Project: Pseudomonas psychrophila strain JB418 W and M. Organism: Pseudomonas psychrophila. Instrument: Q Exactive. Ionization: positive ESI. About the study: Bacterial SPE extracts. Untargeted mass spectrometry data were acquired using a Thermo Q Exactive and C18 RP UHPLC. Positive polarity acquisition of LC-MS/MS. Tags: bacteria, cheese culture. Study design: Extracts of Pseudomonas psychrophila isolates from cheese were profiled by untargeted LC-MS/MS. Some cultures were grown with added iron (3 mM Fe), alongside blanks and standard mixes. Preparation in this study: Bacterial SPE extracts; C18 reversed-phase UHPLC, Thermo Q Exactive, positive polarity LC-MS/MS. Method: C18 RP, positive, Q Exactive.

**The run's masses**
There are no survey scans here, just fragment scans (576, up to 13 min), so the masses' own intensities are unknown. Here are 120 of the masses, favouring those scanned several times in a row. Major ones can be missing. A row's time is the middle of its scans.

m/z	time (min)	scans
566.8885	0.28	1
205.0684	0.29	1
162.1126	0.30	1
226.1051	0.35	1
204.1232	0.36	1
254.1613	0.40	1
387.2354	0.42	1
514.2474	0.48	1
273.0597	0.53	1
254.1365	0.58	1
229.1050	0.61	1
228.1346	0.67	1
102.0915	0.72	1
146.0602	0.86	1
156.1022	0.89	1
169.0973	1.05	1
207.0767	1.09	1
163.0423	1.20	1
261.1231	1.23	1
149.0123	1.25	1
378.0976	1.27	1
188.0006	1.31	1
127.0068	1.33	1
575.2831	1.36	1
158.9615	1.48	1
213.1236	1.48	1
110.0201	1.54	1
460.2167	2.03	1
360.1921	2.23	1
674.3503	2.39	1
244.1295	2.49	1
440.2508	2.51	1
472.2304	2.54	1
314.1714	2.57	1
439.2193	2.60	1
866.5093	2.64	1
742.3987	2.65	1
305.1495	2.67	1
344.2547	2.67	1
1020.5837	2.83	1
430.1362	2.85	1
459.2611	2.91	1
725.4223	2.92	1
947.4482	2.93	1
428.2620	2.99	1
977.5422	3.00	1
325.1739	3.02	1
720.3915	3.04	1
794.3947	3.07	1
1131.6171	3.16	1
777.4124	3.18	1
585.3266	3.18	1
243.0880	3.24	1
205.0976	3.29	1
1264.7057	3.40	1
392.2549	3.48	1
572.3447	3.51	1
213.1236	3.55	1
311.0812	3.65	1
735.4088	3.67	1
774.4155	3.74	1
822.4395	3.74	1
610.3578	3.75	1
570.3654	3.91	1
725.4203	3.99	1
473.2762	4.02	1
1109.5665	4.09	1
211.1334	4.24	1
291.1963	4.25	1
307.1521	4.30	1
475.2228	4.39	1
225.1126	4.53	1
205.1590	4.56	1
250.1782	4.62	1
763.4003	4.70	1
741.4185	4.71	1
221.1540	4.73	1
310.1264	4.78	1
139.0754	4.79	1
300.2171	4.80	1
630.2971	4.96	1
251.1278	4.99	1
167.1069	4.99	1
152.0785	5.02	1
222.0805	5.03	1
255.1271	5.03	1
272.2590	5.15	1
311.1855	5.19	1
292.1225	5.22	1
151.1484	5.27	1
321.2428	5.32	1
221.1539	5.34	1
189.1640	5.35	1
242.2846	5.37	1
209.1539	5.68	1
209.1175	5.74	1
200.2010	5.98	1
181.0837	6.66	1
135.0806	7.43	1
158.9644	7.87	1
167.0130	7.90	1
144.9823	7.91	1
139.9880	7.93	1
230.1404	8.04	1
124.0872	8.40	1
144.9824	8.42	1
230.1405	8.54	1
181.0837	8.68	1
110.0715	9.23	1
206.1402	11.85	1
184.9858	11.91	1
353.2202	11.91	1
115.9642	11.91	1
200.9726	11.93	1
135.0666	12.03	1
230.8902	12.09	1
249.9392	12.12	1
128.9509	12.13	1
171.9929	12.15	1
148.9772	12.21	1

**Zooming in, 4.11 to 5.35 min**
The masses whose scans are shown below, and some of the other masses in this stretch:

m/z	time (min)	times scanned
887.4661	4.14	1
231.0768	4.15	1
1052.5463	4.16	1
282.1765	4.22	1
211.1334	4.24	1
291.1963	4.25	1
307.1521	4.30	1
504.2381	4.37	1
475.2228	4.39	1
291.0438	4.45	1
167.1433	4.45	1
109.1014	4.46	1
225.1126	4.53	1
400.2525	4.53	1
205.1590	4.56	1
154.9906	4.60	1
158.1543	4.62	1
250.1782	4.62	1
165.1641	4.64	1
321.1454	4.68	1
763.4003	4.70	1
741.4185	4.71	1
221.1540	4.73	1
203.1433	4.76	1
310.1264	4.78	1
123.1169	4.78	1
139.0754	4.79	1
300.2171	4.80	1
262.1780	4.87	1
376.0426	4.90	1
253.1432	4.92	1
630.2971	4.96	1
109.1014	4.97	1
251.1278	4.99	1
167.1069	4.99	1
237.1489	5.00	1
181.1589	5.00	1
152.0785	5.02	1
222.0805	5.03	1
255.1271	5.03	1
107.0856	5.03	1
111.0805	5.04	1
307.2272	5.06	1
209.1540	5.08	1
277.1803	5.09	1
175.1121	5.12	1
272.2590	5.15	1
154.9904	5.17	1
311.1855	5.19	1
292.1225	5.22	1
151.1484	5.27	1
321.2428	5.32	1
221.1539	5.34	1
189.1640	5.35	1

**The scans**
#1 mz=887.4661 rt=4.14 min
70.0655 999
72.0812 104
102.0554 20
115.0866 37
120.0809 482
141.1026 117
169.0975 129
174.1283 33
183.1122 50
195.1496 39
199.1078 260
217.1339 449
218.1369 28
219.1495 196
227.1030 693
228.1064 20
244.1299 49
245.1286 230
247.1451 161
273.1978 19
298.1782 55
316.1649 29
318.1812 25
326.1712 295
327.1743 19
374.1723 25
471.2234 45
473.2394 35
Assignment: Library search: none. Formula: undetermined. Fragments with one fitting formula: 169.0975 C8H13N2O2+, 141.1026 C7H13N2O+, 120.0809 C8H10N+, 72.0812 C4H10N+, 70.0655 C4H8N+.

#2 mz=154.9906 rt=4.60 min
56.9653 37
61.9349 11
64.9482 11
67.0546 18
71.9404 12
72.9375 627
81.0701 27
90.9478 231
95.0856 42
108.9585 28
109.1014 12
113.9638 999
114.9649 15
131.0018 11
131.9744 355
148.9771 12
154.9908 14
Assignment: Reads as inorganic or metal-containing ion. (p = 0.80)

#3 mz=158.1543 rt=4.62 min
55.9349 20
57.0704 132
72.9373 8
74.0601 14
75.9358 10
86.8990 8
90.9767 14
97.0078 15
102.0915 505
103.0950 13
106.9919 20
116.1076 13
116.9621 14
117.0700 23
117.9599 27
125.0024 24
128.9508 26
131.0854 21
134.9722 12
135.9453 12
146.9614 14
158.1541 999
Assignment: Composition C9H20NO+; not identified further. This scan alone may not settle the call. (p = 0.94).
Peak assignments:
m/z 57.0704 C4H9+
m/z 102.0915 C5H12NO+ (C4H8 lost)
m/z 158.1541 precursor

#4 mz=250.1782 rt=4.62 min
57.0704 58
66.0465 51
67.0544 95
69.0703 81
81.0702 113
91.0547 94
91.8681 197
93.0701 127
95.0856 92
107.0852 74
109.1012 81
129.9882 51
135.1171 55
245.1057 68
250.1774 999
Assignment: Ion C13H25NNaO2+, likely [M+Na]+ of C13H25NO2; structure open. This ion alone may not settle the call. (p = 0.78).
Peak assignments:
m/z 57.0704 C4H9+
m/z 67.0544 C5H7+
m/z 69.0703 C5H9+
m/z 81.0702 C6H9+
m/z 91.0547 C7H7+
m/z 93.0701 C7H9+
m/z 95.0856 C7H11+
m/z 107.0852 C8H11+
m/z 109.1012 C8H13+
m/z 135.1171 C10H15+
m/z 250.1774 precursor

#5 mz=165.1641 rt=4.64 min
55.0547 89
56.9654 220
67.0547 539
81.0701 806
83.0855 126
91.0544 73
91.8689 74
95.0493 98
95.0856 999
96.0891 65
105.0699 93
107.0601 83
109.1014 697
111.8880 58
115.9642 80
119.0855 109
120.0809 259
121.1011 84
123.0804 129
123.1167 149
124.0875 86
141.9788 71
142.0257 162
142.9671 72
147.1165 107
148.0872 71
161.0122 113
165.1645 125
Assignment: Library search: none. Candidate ion formulas, none certain: C12H21+ 0.87. Assuming C12H21+: peaks explained: 123.1167 C9H15+, 121.1011 C9H13+, 109.1014 C8H13+, 95.0856 C7H11+, 83.0855 C6H11+, 81.0701 C6H9+, 67.0547 C5H7+, 55.0547 C4H7+. Neutral losses: C3H6 to 123.1167, C4H8 to 109.1014.

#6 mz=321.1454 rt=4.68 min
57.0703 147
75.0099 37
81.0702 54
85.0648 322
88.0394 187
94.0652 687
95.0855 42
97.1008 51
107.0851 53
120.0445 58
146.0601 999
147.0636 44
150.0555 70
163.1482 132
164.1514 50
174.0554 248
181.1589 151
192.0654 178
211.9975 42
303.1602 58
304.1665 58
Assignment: Ion C16H21N2O5+, likely [M+H]+ of C16H20N2O5; structure open. (p = 0.86).
Peak assignments:
m/z 57.0703 C4H9+
m/z 81.0702 C6H9+
m/z 85.0648 C5H9O+
m/z 88.0394 C3H6NO2+
m/z 94.0652 C6H8N+
m/z 95.0855 C7H11+
m/z 97.1008 C7H13+
m/z 107.0851 C8H11+
m/z 120.0445 C7H6NO+
m/z 146.0601 C9H8NO+
m/z 150.0555 C8H8NO2+
m/z 163.1482 C12H19+
m/z 174.0554 C10H8NO2+
m/z 192.0654 C10H10NO3+

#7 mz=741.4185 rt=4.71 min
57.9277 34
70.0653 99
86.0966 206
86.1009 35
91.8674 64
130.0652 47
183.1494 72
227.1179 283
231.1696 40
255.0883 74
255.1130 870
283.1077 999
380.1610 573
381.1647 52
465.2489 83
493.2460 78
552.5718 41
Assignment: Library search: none. Formula: undetermined. Fragments with one fitting formula: 86.0966 C5H12N+, 70.0653 C4H8N+.

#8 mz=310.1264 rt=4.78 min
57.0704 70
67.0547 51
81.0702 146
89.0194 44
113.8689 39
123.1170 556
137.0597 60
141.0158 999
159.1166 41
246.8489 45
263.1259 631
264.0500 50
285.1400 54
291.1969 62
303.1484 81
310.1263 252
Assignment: Ion formula probably C13H21NNaO6+. (p = 0.62).
Peak assignments:
m/z 57.0704 C4H9+
m/z 67.0547 C5H7+
m/z 81.0702 C6H9+
m/z 123.1170 C9H15+
m/z 137.0597 C8H9O2+
m/z 141.0158 C4H6NaO4+
m/z 159.1166 C12H15+
m/z 310.1263 precursor

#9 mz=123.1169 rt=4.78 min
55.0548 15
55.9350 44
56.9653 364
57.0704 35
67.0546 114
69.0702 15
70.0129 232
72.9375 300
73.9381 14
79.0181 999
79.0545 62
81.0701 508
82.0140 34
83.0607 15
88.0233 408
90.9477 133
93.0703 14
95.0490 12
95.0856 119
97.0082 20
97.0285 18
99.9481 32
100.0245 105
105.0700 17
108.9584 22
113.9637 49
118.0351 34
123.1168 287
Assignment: Composition C9H15+; not identified further. Much of the strong signal is not assigned to this ion.

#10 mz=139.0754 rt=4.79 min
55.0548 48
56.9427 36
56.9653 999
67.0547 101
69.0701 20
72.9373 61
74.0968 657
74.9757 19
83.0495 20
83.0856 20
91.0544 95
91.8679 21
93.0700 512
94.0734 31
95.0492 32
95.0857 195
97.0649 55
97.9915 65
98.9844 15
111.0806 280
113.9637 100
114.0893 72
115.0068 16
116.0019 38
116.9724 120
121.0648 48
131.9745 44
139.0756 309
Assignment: Composition C8H11O2+; not identified further. Much of the strong signal is not assigned to this ion.

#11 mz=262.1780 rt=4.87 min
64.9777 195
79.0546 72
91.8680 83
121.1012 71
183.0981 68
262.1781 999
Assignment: Composition C14H25NNaO2+; not identified further. This ion alone may not settle the call.

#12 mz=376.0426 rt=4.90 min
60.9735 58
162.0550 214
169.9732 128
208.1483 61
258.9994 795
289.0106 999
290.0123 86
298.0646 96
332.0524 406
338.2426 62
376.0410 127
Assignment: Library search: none. Candidate ion formulas, none certain: C16H14N3O4S2+ 0.89. Top candidate: [M+H]+ of C16H13N3O4S2. Assuming C16H14N3O4S2+: fragment formulas: 332.0524 C15H14N3O2S2+, 298.0646 C15H12N3O2S+, 289.0106 C13H9N2O2S2+, 258.9994 C12H7N2OS2+, 169.9732 C6H4NOS2+, 162.0550 C9H8NO2+, 60.9735 CHOS+. Neutral losses: CO2 to 332.0524.

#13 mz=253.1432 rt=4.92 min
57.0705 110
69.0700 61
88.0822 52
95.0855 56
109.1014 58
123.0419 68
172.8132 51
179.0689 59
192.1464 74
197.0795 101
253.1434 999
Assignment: Ion formula probably C14H21O4+. This ion alone may not settle the call.

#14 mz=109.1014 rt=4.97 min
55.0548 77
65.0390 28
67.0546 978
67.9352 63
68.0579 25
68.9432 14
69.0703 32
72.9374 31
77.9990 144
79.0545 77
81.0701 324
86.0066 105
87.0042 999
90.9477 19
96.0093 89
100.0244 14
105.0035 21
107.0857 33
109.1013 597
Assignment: Composition C8H13+; not identified further. (p = 1.00).
Peak assignments:
m/z 55.0548 C4H7+ (C4H6 lost)
m/z 67.0546 C5H7+ (C3H6 lost)
m/z 79.0545 C6H7+ (C2H6 lost)
m/z 81.0701 C6H9+ (C2H4 lost)
m/z 109.1013 precursor

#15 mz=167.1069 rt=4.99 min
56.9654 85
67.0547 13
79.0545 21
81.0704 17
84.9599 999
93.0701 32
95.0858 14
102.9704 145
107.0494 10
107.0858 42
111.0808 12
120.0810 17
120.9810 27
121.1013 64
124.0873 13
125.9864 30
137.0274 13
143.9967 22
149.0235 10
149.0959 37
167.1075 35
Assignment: Ion formula probably C10H15O2+. Much of the strong signal is not assigned to this ion.

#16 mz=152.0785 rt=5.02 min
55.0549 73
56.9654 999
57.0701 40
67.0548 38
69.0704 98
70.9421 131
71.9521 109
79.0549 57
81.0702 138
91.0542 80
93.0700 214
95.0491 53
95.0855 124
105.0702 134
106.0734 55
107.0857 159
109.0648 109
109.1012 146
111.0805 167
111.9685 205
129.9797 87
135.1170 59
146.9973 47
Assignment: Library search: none. Formula: undetermined.

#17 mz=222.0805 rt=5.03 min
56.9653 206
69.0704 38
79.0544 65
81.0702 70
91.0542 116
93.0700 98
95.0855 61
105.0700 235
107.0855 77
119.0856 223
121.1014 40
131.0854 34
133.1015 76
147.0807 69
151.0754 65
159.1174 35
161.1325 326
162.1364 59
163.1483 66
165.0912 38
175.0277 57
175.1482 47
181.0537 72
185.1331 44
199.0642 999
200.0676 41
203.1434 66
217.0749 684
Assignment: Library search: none. Formula: undetermined. Fragments with one fitting formula: 133.1015 C10H13+, 119.0856 C9H11+, 107.0855 C8H11+, 105.0700 C8H9+, 95.0855 C7H11+, 93.0700 C7H9+, 91.0542 C7H7+, 81.0702 C6H9+, 79.0544 C6H7+.

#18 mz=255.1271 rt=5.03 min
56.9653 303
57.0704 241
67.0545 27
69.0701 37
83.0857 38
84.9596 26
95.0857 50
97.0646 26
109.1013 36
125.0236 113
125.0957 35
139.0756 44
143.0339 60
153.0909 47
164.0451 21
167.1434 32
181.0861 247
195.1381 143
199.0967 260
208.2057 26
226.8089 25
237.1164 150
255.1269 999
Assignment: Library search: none. Formula: undetermined. Neutral losses: H2O to 237.1164. Fragments with one fitting formula: 167.1434 C11H19O+, 125.0957 C8H13O+, 109.1013 C8H13+, 97.0646 C6H9O+, 95.0857 C7H11+, 83.0857 C6H11+, 69.0701 C5H9+, 67.0545 C5H7+, 57.0704 C4H9+.

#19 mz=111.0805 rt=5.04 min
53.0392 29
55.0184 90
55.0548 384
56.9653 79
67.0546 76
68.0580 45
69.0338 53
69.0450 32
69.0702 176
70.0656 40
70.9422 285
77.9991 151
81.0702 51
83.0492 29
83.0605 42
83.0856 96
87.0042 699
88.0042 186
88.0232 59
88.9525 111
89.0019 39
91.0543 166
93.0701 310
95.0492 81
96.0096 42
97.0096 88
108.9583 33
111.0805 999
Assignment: Composition C7H11O+; not identified further.

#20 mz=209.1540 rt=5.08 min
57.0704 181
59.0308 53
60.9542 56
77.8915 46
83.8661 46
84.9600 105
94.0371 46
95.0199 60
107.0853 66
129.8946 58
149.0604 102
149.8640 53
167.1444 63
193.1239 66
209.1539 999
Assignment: Ion formula probably C13H21O2+.

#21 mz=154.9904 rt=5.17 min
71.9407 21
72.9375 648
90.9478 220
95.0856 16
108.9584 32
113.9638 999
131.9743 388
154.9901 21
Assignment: Reads as inorganic or metal-containing ion. (p = 0.80)

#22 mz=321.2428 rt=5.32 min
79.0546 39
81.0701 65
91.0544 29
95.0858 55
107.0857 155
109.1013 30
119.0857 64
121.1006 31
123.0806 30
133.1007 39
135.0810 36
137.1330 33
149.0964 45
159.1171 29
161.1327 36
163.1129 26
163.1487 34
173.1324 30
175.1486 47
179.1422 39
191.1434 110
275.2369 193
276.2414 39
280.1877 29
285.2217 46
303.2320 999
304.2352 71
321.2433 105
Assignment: [M+H]+ of C20H32O3; a weak lead is 12,15-Epoxy-13,14-dimethyloctadeca-12,14,16-trienoic acid, CC=Cc1oc(CCCCCCCCCCC(=O)O)c(C)c1C or something close to it. (p = 0.55).
Peak assignments:
m/z 81.0701 C6H9+
m/z 95.0858 C7H11+
m/z 107.0857 C8H11+
m/z 119.0857 C9H11+
m/z 149.0964 C10H13O+
m/z 175.1486 C13H19+
m/z 191.1434 C13H19O+
m/z 275.2369 C19H31O+ (CH2O2 lost)
m/z 285.2217 C20H29O+ (2 H2O lost)
m/z 303.2320 C20H31O2+ (H2O lost)
m/z 321.2433 precursor

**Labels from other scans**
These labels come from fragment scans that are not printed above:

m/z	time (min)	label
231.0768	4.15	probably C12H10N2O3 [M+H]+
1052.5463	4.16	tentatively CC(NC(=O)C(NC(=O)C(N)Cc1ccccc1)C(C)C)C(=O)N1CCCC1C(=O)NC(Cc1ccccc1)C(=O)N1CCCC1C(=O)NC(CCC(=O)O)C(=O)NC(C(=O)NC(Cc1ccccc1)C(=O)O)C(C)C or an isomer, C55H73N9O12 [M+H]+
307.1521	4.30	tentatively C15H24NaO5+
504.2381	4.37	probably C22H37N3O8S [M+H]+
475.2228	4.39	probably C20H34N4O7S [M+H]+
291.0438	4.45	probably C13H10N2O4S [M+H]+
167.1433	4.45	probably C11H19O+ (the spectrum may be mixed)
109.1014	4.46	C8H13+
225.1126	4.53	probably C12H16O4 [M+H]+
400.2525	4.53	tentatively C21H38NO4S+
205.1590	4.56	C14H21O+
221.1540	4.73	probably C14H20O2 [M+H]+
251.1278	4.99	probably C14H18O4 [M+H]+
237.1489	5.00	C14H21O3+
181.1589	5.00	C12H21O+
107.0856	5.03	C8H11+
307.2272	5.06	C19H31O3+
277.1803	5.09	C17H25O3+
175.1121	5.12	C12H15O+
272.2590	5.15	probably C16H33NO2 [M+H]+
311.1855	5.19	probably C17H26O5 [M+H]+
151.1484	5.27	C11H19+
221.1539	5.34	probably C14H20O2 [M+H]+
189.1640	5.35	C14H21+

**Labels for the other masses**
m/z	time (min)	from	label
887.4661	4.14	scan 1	no label
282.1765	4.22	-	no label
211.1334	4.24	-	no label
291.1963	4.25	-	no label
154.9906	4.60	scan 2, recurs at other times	probably an inorganic or metal-containing ion (perhaps background, or a peak's tail)
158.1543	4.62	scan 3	probably C9H20NO+
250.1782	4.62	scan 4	probably C13H25NO2 [M+Na]+
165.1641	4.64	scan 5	no label
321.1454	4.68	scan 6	probably C16H20N2O5 [M+H]+
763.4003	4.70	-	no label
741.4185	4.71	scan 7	no label
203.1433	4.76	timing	probably [M+H-H2O]+ of the molecule that gives 221.1540 (C14H20O2)
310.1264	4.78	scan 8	tentatively C13H21NNaO6+
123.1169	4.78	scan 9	probably C9H15+ (the spectrum may be mixed)
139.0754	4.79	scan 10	probably C8H11O2+ (the spectrum may be mixed)
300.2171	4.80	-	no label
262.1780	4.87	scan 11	probably C14H25NNaO2+
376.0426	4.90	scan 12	no label
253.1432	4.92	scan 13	tentatively C14H21O4+
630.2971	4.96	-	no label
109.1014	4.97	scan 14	C8H13+
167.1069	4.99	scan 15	tentatively C10H15O2+ (the spectrum may be mixed)
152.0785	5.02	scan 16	no label
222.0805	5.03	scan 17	no label
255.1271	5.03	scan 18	no label
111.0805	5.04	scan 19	probably C7H11O+
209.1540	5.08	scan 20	tentatively C13H21O2+
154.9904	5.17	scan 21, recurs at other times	probably an inorganic or metal-containing ion (perhaps background, or a peak's tail)
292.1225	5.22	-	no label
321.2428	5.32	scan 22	tentatively 12,15-Epoxy-13,14-dimethyloctadeca-12,14,16-trienoic acid or an isomer, C20H32O3 [M+H]+

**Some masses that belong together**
- At 4.73 min, 2 masses probably come from one molecule, C14H20O2: 221.1540 [M+H]+ and 203.1433 [M+H-H2O]+.